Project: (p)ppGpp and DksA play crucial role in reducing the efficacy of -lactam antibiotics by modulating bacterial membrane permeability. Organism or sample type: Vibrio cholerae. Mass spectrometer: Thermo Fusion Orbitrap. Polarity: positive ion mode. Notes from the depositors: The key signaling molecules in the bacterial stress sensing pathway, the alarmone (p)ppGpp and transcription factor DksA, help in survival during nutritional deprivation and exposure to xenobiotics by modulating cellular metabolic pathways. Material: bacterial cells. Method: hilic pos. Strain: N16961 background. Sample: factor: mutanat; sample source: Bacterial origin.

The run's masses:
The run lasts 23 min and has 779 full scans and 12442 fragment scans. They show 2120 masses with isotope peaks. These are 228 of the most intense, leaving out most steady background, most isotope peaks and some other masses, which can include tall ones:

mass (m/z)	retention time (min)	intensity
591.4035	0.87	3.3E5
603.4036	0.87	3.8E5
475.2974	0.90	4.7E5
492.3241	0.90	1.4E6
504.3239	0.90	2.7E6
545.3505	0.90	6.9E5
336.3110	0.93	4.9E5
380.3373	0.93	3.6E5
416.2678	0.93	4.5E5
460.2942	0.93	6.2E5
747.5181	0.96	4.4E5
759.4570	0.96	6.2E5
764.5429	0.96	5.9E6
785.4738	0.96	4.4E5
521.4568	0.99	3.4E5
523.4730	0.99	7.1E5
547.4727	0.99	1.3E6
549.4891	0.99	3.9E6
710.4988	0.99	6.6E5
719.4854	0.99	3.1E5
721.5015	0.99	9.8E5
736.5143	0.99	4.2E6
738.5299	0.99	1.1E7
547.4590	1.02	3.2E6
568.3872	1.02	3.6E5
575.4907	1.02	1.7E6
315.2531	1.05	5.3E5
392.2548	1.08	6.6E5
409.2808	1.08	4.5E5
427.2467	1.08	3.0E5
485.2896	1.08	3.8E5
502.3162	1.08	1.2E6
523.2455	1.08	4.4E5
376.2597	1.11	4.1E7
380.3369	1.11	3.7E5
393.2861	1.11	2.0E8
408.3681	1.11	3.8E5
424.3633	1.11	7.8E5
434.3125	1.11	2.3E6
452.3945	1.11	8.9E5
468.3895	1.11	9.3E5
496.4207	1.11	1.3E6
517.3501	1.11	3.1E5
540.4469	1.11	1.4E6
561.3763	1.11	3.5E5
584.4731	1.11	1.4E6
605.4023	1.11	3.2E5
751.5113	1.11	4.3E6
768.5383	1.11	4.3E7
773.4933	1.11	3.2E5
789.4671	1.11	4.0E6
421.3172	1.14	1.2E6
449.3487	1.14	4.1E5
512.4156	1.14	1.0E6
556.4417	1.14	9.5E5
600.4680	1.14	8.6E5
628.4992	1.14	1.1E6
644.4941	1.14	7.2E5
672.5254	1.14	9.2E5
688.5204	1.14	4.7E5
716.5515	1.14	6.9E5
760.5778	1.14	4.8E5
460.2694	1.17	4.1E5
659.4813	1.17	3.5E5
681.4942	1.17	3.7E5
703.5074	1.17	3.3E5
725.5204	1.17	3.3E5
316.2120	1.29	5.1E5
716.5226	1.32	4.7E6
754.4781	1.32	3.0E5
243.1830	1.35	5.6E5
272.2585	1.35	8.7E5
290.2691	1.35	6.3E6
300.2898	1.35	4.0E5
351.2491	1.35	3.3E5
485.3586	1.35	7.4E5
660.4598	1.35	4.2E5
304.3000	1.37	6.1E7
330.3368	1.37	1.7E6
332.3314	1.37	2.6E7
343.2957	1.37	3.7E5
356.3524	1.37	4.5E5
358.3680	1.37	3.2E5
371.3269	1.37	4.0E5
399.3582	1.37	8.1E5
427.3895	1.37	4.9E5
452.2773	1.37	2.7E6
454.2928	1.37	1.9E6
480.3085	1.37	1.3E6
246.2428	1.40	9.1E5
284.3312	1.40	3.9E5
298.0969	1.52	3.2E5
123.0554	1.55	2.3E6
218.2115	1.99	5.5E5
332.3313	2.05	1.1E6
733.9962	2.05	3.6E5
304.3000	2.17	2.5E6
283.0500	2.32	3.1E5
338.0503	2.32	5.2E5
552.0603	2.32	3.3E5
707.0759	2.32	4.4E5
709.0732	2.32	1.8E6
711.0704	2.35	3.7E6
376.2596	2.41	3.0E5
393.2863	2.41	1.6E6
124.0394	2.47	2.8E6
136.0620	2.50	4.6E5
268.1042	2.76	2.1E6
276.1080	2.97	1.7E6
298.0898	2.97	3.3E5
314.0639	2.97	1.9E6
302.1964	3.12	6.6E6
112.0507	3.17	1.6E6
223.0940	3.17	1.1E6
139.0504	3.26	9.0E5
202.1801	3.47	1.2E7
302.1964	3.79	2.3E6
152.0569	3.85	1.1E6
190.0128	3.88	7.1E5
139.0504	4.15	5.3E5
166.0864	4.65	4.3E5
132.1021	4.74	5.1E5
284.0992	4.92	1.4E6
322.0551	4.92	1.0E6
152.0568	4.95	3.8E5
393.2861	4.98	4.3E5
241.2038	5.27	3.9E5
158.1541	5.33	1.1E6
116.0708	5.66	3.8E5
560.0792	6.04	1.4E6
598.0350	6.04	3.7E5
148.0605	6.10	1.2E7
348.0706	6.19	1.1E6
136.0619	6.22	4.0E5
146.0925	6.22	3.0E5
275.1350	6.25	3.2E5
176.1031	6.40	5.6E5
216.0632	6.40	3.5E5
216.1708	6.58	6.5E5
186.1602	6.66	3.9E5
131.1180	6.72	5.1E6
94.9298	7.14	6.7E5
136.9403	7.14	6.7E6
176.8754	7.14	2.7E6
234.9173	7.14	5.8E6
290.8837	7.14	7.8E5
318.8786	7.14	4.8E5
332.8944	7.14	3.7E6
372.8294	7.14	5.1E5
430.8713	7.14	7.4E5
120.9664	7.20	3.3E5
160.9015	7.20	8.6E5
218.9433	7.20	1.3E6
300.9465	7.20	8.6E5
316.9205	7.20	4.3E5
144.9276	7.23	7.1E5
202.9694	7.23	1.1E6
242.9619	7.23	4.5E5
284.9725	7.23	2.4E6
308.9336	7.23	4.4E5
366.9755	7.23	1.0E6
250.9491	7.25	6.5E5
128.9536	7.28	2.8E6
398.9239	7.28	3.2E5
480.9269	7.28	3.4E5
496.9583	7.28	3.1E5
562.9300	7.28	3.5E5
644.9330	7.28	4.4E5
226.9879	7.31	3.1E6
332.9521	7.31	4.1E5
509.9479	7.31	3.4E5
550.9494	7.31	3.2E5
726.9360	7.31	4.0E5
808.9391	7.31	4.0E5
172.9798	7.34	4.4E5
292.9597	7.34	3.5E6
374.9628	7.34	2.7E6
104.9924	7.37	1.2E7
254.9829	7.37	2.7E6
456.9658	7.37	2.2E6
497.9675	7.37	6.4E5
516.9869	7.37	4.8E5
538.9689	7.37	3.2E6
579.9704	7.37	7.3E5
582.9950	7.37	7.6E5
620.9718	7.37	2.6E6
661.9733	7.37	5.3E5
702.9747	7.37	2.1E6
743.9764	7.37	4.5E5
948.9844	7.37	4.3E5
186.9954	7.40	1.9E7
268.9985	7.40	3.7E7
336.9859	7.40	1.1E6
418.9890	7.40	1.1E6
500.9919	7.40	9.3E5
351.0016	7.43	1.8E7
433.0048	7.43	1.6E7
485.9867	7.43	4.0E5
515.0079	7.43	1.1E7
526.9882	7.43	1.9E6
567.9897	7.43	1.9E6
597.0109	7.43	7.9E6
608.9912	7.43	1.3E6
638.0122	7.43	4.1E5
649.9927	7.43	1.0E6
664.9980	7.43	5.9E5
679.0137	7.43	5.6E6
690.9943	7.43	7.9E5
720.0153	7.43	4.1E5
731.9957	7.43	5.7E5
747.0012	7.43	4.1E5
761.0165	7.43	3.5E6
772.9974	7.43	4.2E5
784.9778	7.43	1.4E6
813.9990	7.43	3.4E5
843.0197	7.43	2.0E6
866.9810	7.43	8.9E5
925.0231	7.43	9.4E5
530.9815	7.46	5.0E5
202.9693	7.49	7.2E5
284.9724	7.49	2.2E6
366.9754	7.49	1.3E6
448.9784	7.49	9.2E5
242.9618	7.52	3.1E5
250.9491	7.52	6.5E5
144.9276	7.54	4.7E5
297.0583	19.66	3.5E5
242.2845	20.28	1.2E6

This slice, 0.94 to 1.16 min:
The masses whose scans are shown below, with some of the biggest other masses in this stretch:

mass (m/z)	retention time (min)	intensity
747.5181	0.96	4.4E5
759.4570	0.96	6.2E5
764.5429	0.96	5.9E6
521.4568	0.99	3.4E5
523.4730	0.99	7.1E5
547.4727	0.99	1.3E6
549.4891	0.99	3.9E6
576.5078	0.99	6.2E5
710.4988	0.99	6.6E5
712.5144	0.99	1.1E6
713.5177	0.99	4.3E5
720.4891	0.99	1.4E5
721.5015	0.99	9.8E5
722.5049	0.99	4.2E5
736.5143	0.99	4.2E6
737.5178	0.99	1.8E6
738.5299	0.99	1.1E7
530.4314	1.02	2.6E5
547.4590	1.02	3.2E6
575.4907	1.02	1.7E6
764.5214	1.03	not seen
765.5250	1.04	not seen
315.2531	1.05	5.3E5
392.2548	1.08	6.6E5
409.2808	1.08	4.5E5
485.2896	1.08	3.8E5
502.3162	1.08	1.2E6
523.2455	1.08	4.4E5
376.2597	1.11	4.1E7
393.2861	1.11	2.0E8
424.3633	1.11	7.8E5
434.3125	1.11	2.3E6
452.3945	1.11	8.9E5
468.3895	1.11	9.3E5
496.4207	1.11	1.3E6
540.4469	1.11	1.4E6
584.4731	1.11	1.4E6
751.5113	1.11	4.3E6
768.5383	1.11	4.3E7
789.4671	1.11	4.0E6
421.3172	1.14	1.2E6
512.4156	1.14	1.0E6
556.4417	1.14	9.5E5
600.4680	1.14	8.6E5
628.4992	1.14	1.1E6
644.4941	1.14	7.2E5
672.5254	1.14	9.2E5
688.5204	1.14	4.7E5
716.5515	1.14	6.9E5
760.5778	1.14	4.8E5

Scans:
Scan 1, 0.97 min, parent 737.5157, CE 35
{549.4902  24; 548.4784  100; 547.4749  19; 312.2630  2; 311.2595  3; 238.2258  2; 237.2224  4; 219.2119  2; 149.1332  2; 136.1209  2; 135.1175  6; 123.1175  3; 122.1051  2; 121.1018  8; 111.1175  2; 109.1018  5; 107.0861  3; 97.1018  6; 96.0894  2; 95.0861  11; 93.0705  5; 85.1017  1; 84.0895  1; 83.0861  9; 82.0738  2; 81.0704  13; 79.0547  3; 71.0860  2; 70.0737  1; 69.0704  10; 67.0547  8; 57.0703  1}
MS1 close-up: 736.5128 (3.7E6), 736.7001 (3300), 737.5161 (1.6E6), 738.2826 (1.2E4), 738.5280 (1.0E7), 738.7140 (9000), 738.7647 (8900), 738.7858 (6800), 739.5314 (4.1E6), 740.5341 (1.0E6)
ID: Composition C38H75NO10P+; not identified further. What was isolated is the M+1 isotope of that ion.

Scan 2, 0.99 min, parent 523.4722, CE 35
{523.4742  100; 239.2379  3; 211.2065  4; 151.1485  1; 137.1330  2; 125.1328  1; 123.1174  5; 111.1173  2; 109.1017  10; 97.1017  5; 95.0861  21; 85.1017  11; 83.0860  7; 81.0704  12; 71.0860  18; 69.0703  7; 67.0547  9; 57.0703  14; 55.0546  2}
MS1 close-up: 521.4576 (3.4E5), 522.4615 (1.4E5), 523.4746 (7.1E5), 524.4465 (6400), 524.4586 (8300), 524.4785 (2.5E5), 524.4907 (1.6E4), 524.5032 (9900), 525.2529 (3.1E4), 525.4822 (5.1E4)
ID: Composition C33H63O4+; not identified further. Confidence 1.00. Likely class: Glycerolipids.
Peak assignments:
55.0546: C4H7+
57.0703: C4H9+
67.0547: C5H7+
69.0703: C5H9+
71.0860: C5H11+
81.0704: C6H9+
83.0860: C6H11+
85.1017: C6H13+
95.0861: C7H11+
97.1017: C7H13+
109.1017: C8H13+
111.1173: C8H15+
123.1174: C9H15+
137.1330: C10H17+
211.2065: C14H27O+
239.2379: C16H31O+
523.4742: precursor

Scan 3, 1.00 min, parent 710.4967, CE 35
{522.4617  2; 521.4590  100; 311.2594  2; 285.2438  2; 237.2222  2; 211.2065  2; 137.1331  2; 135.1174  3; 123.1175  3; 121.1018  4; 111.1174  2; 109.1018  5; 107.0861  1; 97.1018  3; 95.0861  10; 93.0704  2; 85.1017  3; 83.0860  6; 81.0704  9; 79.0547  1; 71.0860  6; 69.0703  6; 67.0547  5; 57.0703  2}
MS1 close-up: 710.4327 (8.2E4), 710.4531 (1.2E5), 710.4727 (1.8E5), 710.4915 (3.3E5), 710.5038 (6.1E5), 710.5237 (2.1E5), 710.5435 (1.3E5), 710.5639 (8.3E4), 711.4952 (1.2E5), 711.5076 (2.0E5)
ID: C36H73NO10P+; most likely C36H69O10P as [M+NH4]+. No structure assigned. Confidence 0.98. Likely class: Glycerophospholipids.
Peak assignments:
67.0547: C5H7+
69.0703: C5H9+
71.0860: C5H11+
81.0704: C6H9+
83.0860: C6H11+
95.0861: C7H11+
109.1018: C8H13+
521.4590: C33H61O4+

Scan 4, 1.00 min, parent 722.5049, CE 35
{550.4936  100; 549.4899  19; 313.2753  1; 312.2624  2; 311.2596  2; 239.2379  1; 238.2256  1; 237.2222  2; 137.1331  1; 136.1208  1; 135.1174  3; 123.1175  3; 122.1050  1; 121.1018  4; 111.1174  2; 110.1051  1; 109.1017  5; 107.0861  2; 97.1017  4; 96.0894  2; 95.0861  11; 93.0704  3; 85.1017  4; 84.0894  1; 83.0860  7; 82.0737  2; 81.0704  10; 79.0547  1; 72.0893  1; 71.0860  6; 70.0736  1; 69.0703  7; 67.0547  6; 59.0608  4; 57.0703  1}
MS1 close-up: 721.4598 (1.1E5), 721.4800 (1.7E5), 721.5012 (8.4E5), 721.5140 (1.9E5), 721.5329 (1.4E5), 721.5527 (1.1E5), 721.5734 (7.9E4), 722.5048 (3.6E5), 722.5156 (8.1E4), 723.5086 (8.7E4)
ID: Composition C38H74O10P+; not identified further. What was isolated is the M+1 isotope of that ion. The spectrum may be mixed.

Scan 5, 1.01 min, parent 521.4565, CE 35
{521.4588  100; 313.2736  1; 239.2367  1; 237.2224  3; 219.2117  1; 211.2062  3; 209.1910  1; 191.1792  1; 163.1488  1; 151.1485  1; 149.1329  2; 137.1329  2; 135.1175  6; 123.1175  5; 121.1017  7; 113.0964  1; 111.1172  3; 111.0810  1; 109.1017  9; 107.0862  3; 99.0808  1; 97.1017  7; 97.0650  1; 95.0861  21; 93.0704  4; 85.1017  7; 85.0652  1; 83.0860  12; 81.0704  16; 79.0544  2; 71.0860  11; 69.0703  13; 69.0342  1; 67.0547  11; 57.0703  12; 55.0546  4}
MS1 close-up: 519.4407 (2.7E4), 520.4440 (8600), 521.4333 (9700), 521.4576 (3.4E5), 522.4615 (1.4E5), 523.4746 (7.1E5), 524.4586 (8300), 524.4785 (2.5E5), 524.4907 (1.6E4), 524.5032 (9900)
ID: Composition C33H61O4+; not identified further. Confidence 0.99. Likely class: Glycerolipids.
Peak assignments:
55.0546: C4H7+
57.0703: C4H9+
67.0547: C5H7+
69.0703: C5H9+
71.0860: C5H11+
79.0544: C6H7+
81.0704: C6H9+
83.0860: C6H11+
85.1017: C6H13+
93.0704: C7H9+
95.0861: C7H11+
97.0650: C6H9O+
97.1017: C7H13+
99.0808: C6H11O+
107.0862: C8H11+
109.1017: C8H13+
111.1172: C8H15+
121.1017: C9H13+
123.1175: C9H15+
135.1175: C10H15+
137.1329: C10H17+
149.1329: C11H17+
151.1485: C11H19+
209.1910: C14H25O+
211.2062: C14H27O+
219.2117: C16H27+
237.2224: C16H29O+
521.4588: precursor

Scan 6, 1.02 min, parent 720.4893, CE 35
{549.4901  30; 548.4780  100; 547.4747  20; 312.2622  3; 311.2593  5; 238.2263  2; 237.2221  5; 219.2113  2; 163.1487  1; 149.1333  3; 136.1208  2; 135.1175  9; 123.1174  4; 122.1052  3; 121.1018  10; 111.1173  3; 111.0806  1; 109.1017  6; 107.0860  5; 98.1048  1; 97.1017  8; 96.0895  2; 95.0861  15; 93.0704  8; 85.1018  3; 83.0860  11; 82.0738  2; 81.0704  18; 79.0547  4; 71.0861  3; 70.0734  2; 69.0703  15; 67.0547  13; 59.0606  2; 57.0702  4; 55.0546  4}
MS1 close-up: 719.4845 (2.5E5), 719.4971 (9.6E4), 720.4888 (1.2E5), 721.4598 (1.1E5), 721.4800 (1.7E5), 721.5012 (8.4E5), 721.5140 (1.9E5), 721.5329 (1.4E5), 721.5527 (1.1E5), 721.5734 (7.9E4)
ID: Composition C38H72O10P+; not identified further. Confidence 0.96. Likely class: Glycerophospholipids. What was isolated is the M+1 isotope of that ion. The spectrum may be mixed.

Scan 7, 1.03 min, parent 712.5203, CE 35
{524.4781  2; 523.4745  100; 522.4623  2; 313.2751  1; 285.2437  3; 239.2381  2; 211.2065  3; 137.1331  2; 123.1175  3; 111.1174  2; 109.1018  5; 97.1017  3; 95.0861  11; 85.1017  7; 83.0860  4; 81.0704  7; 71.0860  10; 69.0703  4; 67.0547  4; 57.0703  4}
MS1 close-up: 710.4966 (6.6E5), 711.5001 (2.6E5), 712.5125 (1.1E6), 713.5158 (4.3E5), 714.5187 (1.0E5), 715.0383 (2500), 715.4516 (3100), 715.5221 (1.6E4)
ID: Formula candidates: C36H74NO12+, score 0.46.

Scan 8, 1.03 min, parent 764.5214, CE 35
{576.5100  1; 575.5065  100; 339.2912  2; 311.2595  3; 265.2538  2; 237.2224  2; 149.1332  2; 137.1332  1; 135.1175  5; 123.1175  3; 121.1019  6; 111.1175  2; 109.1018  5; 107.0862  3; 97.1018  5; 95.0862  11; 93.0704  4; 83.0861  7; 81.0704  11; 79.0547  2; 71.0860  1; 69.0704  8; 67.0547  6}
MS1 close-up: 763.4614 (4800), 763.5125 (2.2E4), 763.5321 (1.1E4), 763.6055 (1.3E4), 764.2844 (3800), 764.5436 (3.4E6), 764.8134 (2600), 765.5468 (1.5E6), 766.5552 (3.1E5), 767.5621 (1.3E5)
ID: Tentative composition C43H75NO8P+. Confidence 0.53.
Peak assignments:
67.0547: C5H7+
69.0704: C5H9+
81.0704: C6H9+
83.0861: C6H11+
95.0862: C7H11+
97.1018: C7H13+
109.1018: C8H13+
121.1019: C9H13+
135.1175: C10H15+
575.5065: C37H67O4+

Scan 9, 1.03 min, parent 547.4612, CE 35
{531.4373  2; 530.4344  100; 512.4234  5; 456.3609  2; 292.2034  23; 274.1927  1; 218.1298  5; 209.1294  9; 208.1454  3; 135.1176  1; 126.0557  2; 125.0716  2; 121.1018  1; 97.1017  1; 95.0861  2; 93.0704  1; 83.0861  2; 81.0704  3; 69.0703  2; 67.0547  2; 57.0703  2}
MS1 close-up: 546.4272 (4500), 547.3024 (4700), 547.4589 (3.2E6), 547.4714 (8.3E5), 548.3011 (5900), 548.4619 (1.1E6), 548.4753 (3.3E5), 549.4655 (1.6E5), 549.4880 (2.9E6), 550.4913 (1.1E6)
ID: C32H59N4O3+; most likely C32H55N3O3 as [M+NH4]+. No structure assigned. Confidence 0.82.
Peak assignments:
209.1294: C11H17N2O2+
218.1298: C12H16N3O+
292.2034: C16H26N3O2+
512.4234: C32H54N3O2+ (loss of H2O + NH3)
530.4344: C32H56N3O3+ (loss of NH3)
Possible structures for C32H55N3O3 [M+NH4]+ (probability):
0.18 CCCCCCCCCCCCCCCC(=O)Nc1cc(NC(=O)C(C)(C)C)cc(NC(=O)C(C)(C)C)c1 (in silico)
0.82 something else

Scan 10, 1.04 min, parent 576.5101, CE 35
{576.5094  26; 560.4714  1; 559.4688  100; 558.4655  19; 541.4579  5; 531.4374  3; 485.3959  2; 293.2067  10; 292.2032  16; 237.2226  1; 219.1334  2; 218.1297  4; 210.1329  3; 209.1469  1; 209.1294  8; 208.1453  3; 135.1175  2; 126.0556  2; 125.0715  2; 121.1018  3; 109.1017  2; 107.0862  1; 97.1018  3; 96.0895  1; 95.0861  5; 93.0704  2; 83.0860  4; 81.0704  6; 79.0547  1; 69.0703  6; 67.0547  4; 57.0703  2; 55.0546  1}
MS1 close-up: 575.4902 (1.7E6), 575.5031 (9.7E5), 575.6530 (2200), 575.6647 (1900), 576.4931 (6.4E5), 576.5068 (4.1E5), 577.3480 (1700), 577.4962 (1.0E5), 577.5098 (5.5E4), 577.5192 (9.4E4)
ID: Unassigned. The spectrum may be mixed.

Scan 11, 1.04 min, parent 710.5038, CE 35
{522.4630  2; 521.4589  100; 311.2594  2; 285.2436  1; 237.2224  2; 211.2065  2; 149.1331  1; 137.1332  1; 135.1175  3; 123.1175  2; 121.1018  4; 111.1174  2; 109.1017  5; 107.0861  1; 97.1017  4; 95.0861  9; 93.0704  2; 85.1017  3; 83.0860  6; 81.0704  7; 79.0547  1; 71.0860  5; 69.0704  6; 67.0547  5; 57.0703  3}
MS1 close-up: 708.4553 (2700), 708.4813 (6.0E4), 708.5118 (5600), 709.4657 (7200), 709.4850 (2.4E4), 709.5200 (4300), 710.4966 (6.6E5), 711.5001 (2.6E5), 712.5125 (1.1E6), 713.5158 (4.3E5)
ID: Formula candidates: C36H72NO12+, score 0.13.

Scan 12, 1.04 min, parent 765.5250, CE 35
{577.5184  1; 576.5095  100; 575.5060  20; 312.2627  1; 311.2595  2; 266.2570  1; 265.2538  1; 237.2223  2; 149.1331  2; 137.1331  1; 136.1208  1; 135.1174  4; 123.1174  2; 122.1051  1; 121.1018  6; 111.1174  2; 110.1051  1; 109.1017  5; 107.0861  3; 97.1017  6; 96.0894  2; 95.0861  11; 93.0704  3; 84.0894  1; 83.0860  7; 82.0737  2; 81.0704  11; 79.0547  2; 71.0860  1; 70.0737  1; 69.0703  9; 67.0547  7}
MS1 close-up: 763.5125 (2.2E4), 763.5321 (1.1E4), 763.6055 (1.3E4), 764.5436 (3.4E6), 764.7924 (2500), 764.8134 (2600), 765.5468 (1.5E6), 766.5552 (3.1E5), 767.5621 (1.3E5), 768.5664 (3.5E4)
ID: No annotation.

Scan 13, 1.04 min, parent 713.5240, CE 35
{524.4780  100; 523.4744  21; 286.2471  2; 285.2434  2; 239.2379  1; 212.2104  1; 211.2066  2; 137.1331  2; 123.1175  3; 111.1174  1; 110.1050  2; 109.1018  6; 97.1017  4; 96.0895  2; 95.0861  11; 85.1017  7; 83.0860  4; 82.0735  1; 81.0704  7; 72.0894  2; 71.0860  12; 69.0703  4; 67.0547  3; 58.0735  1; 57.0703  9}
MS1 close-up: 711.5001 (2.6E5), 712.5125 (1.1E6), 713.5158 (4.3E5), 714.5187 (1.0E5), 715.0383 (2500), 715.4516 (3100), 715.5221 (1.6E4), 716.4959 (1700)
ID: Unassigned.

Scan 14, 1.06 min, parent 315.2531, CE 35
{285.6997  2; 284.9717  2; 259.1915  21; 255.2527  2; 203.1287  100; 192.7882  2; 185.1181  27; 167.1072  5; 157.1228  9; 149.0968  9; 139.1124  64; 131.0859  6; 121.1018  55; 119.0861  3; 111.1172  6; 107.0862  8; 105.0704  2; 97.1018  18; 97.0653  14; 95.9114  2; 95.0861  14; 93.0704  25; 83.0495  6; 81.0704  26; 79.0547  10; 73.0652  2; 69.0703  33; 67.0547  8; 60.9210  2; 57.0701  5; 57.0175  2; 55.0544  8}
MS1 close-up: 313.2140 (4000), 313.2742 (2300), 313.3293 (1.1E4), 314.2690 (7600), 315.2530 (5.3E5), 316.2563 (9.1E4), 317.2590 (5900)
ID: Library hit: Dibutyl sebacate; C18H34O4; [M+H]+; C(CCCCCCCC(=O)OCCCC)C(=O)OCCCC. Compound class: Lipids and lipid-like molecules / Fatty Acyls.
Peak assignments:
55.0544: C4H7+
57.0701: C4H9+ from *CCCC
67.0547: C5H7+
69.0703: C5H9+
73.0652: C4H9O+ from *OCCCC
79.0547: C6H7+
81.0704: C6H9+
83.0495: C5H7O+
93.0704: C7H9+
95.0861: C7H11+
97.0653: C6H9O+
97.1018: C7H13+
105.0704: C8H9+
107.0862: C8H11+
111.1172: C8H15+
119.0861: C9H11+
121.1018: C9H13+
131.0859: C10H11+
139.1124: C9H15O+
149.0968: C10H13O+
157.1228: C9H17O2+ from *CCCCC(=O)OCCCC
167.1072: C10H15O2+
185.1181: C10H17O3+
203.1287: C10H19O4+
259.1915: C14H27O4+ from *OC(=O)CCCCCCCCC(=O)OCCCC

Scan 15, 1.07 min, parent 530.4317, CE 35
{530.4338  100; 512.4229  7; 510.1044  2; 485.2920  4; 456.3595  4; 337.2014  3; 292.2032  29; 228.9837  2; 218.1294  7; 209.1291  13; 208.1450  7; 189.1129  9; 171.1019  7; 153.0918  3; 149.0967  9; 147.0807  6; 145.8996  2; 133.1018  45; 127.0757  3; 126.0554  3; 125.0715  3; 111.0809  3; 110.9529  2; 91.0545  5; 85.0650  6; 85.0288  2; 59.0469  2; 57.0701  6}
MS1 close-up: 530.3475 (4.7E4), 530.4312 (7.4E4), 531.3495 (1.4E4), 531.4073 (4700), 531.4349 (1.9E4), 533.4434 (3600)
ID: Appears at about the same time as scan 9, and the two masses fit one molecule, C32H55N3O3, as [M+NH4]+ there and [M+H]+ here. From this scan alone: Formula candidates: C32H56N3O3+, score 0.90. If right, neutral C32H55N3O3, [M+H]+. Assuming C32H56N3O3+: peaks explained: 512.4229 C32H54N3O2+, 456.3595 C28H46N3O2+, 292.2032 C16H26N3O2+, 218.1294 C12H16N3O+, 209.1291 C11H17N2O2+, 208.1450 C11H18N3O+, 171.1019 C9H15O3+, 153.0918 C9H13O2+, 149.0967 C10H13O+, 147.0807 C10H11O+, 133.1018 C10H13+, 127.0757 C7H11O2+, 126.0554 C6H8NO2+, 125.0715 C6H9N2O+, 111.0809 C7H11O+, 91.0545 C7H7+, 85.0650 C5H9O+, 85.0288 C4H5O2+, 57.0701 C4H9+. Precursor loses H2O to 512.4229.

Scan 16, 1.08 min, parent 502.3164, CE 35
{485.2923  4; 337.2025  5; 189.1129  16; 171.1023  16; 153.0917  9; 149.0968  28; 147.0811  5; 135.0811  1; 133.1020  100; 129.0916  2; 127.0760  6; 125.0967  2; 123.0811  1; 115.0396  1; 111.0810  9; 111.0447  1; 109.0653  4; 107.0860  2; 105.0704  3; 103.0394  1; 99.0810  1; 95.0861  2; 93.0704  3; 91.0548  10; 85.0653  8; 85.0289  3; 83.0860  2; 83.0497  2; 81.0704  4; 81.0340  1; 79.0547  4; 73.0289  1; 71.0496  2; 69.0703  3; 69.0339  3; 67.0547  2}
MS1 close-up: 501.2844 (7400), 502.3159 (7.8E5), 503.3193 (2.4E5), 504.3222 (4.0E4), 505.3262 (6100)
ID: Level 3: C29H40O6 | [M+NH4]+ | CCCc1ccc(C2OC(C(O)CO)C3OC(c4ccc(CCC)cc4)OC(CCC)C3O2)cc1 or isomer. Belongs to Benzene and substituted derivatives.
Peak assignments:
79.0547: C6H7+
85.0653: C5H9O+
91.0548: C7H7+
105.0704: C8H9+
109.0653: C7H9O+
133.1020: C10H13+
147.0811: C10H11O+
149.0968: C10H13O+
153.0917: C9H13O2+
171.1023: C9H15O3+
189.1129: C9H17O4+
485.2923: C29H41O6+ (loss of NH3)

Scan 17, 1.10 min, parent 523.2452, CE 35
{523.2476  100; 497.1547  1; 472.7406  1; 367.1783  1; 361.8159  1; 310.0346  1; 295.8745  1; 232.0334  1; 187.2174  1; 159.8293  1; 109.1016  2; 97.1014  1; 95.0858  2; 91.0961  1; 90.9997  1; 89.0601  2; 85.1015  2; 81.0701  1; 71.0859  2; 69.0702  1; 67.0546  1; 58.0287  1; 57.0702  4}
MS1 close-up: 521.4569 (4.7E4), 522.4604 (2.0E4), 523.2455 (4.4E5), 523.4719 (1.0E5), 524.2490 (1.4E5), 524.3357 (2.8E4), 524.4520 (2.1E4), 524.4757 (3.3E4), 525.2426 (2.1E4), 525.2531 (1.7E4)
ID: Comes out with scan 16, and the two masses fit one molecule, C29H40O6, as [M+NH4]+ there and [M+K]+ here. [M+K]+ of C29H40O6; best candidate, uncertain: CCCc1ccc(C2OC(C(O)CO)C3OC(c4ccc(CCC)cc4)OC(CCC)C3O2)cc1. Another ion of the same compound would help confirm this. Confidence 0.58.
Peak assignments:
57.0702: C4H9+
67.0546: C5H7+
69.0702: C5H9+
71.0859: C5H11+
81.0701: C6H9+
85.1015: C6H13+
95.0858: C7H11+
97.1014: C7H13+
109.1016: C8H13+
523.2476: precursor

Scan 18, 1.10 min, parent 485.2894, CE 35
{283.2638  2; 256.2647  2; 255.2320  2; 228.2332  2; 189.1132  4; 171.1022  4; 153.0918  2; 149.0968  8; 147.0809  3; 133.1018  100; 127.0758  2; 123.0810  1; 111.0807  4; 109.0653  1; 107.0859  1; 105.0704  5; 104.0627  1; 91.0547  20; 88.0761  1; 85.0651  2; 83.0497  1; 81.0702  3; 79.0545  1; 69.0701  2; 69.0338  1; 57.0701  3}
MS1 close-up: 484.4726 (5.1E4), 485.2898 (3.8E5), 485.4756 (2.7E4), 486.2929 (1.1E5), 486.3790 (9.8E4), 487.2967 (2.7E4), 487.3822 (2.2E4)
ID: Appears at about the same time as scan 16, and together they fit one molecule, C29H40O6, as [M+NH4]+ there and [M+H]+ here. [M+H]+ of C29H40O6; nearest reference CCCc1ccc(C2OC(C(O)CO)C3OC(c4ccc(CCC)cc4)OC(CCC)C3O2)cc1, or a close isomer. Compound class: Benzene and substituted derivatives.
Peak assignments:
91.0547: C7H7+
105.0704: C8H9+
111.0807: C7H11O+
133.1018: C10H13+
147.0809: C10H11O+
149.0968: C10H13O+
153.0918: C9H13O2+

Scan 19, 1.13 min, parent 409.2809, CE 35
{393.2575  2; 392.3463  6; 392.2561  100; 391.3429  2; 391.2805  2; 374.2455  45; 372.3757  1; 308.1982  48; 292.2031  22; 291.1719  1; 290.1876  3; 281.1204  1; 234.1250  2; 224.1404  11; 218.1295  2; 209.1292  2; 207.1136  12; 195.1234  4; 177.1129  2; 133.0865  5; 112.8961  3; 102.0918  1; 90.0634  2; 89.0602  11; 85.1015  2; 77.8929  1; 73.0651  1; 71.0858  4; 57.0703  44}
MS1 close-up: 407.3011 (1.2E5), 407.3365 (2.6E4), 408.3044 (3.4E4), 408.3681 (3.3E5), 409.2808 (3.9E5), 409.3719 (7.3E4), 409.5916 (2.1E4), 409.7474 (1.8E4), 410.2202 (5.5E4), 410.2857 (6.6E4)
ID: Tentative composition C21H37N4O4+. Confidence 0.74.
Peak assignments:
57.0703: C4H9+
71.0858: C5H11+
207.1136: C11H15N2O2+
224.1404: C11H18N3O2+
292.2031: C16H26N3O2+
308.1982: C16H26N3O3+
374.2455: C21H32N3O3+ (loss of H2O + NH3)
392.2561: C21H34N3O4+ (loss of NH3)

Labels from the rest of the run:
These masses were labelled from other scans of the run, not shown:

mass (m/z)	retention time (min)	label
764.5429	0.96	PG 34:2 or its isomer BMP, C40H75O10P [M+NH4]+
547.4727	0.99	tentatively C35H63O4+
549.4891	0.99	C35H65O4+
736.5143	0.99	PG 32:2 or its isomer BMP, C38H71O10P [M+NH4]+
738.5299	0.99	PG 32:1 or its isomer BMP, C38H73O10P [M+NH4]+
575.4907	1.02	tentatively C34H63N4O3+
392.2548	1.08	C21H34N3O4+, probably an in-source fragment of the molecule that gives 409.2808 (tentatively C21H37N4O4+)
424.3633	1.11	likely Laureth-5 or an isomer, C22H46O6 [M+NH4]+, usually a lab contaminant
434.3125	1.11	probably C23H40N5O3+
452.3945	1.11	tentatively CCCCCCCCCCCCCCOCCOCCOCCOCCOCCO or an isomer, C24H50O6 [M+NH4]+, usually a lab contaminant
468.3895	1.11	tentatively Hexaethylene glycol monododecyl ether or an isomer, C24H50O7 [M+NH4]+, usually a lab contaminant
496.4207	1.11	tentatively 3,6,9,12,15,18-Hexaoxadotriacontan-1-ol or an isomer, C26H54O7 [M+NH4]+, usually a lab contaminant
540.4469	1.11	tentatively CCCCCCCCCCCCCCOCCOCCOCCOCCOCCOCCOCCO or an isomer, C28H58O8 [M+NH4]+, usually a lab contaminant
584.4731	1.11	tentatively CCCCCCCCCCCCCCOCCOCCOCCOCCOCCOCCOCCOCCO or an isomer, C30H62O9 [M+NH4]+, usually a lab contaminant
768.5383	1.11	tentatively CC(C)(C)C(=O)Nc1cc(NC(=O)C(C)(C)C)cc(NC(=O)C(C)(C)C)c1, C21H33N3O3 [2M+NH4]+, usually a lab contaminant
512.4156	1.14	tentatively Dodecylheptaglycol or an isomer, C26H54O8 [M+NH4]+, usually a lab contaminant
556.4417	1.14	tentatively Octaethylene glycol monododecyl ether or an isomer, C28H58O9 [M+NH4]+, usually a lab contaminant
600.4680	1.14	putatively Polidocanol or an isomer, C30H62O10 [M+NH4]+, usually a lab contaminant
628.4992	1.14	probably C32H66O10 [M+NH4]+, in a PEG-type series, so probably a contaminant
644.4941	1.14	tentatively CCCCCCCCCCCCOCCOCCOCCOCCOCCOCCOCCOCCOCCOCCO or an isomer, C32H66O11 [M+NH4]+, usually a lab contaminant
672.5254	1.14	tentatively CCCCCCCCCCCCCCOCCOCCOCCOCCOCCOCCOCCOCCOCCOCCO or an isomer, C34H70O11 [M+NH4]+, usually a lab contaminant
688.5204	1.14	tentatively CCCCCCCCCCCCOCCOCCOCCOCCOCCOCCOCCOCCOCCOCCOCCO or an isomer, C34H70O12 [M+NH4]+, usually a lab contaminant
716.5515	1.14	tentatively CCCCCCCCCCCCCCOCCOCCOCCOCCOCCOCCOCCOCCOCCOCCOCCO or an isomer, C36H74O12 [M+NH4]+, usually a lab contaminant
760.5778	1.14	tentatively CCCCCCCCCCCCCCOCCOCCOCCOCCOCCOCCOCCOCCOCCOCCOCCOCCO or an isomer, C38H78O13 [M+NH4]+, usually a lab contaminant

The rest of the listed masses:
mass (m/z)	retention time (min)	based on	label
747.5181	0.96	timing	probably [M+H]+ of the molecule that gives 764.5429 (PG 34:2 or its isomer BMP)
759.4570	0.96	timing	probably [M+K]+ of the molecule that gives 738.5299 (PG 32:1 or its isomer BMP)
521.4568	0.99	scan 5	C33H61O4+
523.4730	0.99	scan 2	C33H63O4+
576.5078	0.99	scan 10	not assigned
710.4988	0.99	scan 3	probably C36H69O10P [M+NH4]+
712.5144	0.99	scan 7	not assigned
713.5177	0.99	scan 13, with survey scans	probably an isotope peak of 712.5144
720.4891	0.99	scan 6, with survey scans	probably an isotope peak of 719.4854
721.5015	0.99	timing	probably [M+H]+ of the molecule that gives 738.5299 (PG 32:1 or its isomer BMP)
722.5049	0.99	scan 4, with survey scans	probably an isotope peak of 721.5015
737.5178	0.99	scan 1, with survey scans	probably an isotope peak of 736.5143
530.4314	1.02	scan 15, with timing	probably [M+H]+ of the molecule that gives 547.4590 (C32H55N3O3)
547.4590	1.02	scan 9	probably C32H55N3O3 [M+NH4]+
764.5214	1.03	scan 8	tentatively C43H75NO8P+ (not in the survey scan, so doubtful)
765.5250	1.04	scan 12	not assigned
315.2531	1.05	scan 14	putatively Dibutyl sebacate, C18H34O4 [M+H]+, usually a lab contaminant
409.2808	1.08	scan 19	tentatively C21H37N4O4+
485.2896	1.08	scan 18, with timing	probably [M+H]+ of the molecule that gives 502.3162 (C29H40O6)
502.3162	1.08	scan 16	tentatively CCCc1ccc(C2OC(C(O)CO)C3OC(c4ccc(CCC)cc4)OC(CCC)C3O2)cc1 or an isomer, C29H40O6 [M+NH4]+
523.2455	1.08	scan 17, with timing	probably [M+K]+ of the molecule that gives 502.3162 (C29H40O6)
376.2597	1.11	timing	probably [M+H]+ of the molecule that gives 768.5383 (C21H33N3O3), usually a lab contaminant
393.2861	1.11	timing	probably [M+NH4]+ of the molecule that gives 768.5383 (C21H33N3O3), usually a lab contaminant
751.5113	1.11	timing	probably [2M+H]+ of the molecule that gives 768.5383 (C21H33N3O3), usually a lab contaminant
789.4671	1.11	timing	probably [2M+K]+ of the molecule that gives 768.5383 (C21H33N3O3), usually a lab contaminant
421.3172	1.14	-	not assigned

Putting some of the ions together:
- At 0.96 min, 2 masses probably come from one molecule, PG 34:2 or its isomer BMP (C40H75O10P): 764.5429 [M+NH4]+ and 747.5181 [M+H]+.
- At 0.99 min, 3 masses probably come from one molecule, PG 32:1 or its isomer BMP (C38H73O10P): 738.5299 [M+NH4]+, 721.5015 [M+H]+ and 759.4570 [M+K]+.
- At 1.02 min, 2 masses probably come from one molecule, C32H55N3O3: 547.4590 [M+NH4]+ and 530.4314 [M+H]+.
- At 1.08 min, 3 masses probably come from one molecule, tentatively CCCc1ccc(C2OC(C(O)CO)C3OC(c4ccc(CCC)cc4)OC(CCC)C3O2)cc1 or an isomer (C29H40O6): 502.3162 [M+NH4]+, 485.2896 [M+H]+ and 523.2455 [M+K]+.
- At 1.11 min, 5 masses probably come from one molecule, tentatively CC(C)(C)C(=O)Nc1cc(NC(=O)C(C)(C)C)cc(NC(=O)C(C)(C)C)c1 (C21H33N3O3), usually a lab contaminant: 768.5383 [2M+NH4]+, 376.2597 [M+H]+, 393.2861 [M+NH4]+, 751.5113 [2M+H]+ and 789.4671 [2M+K]+.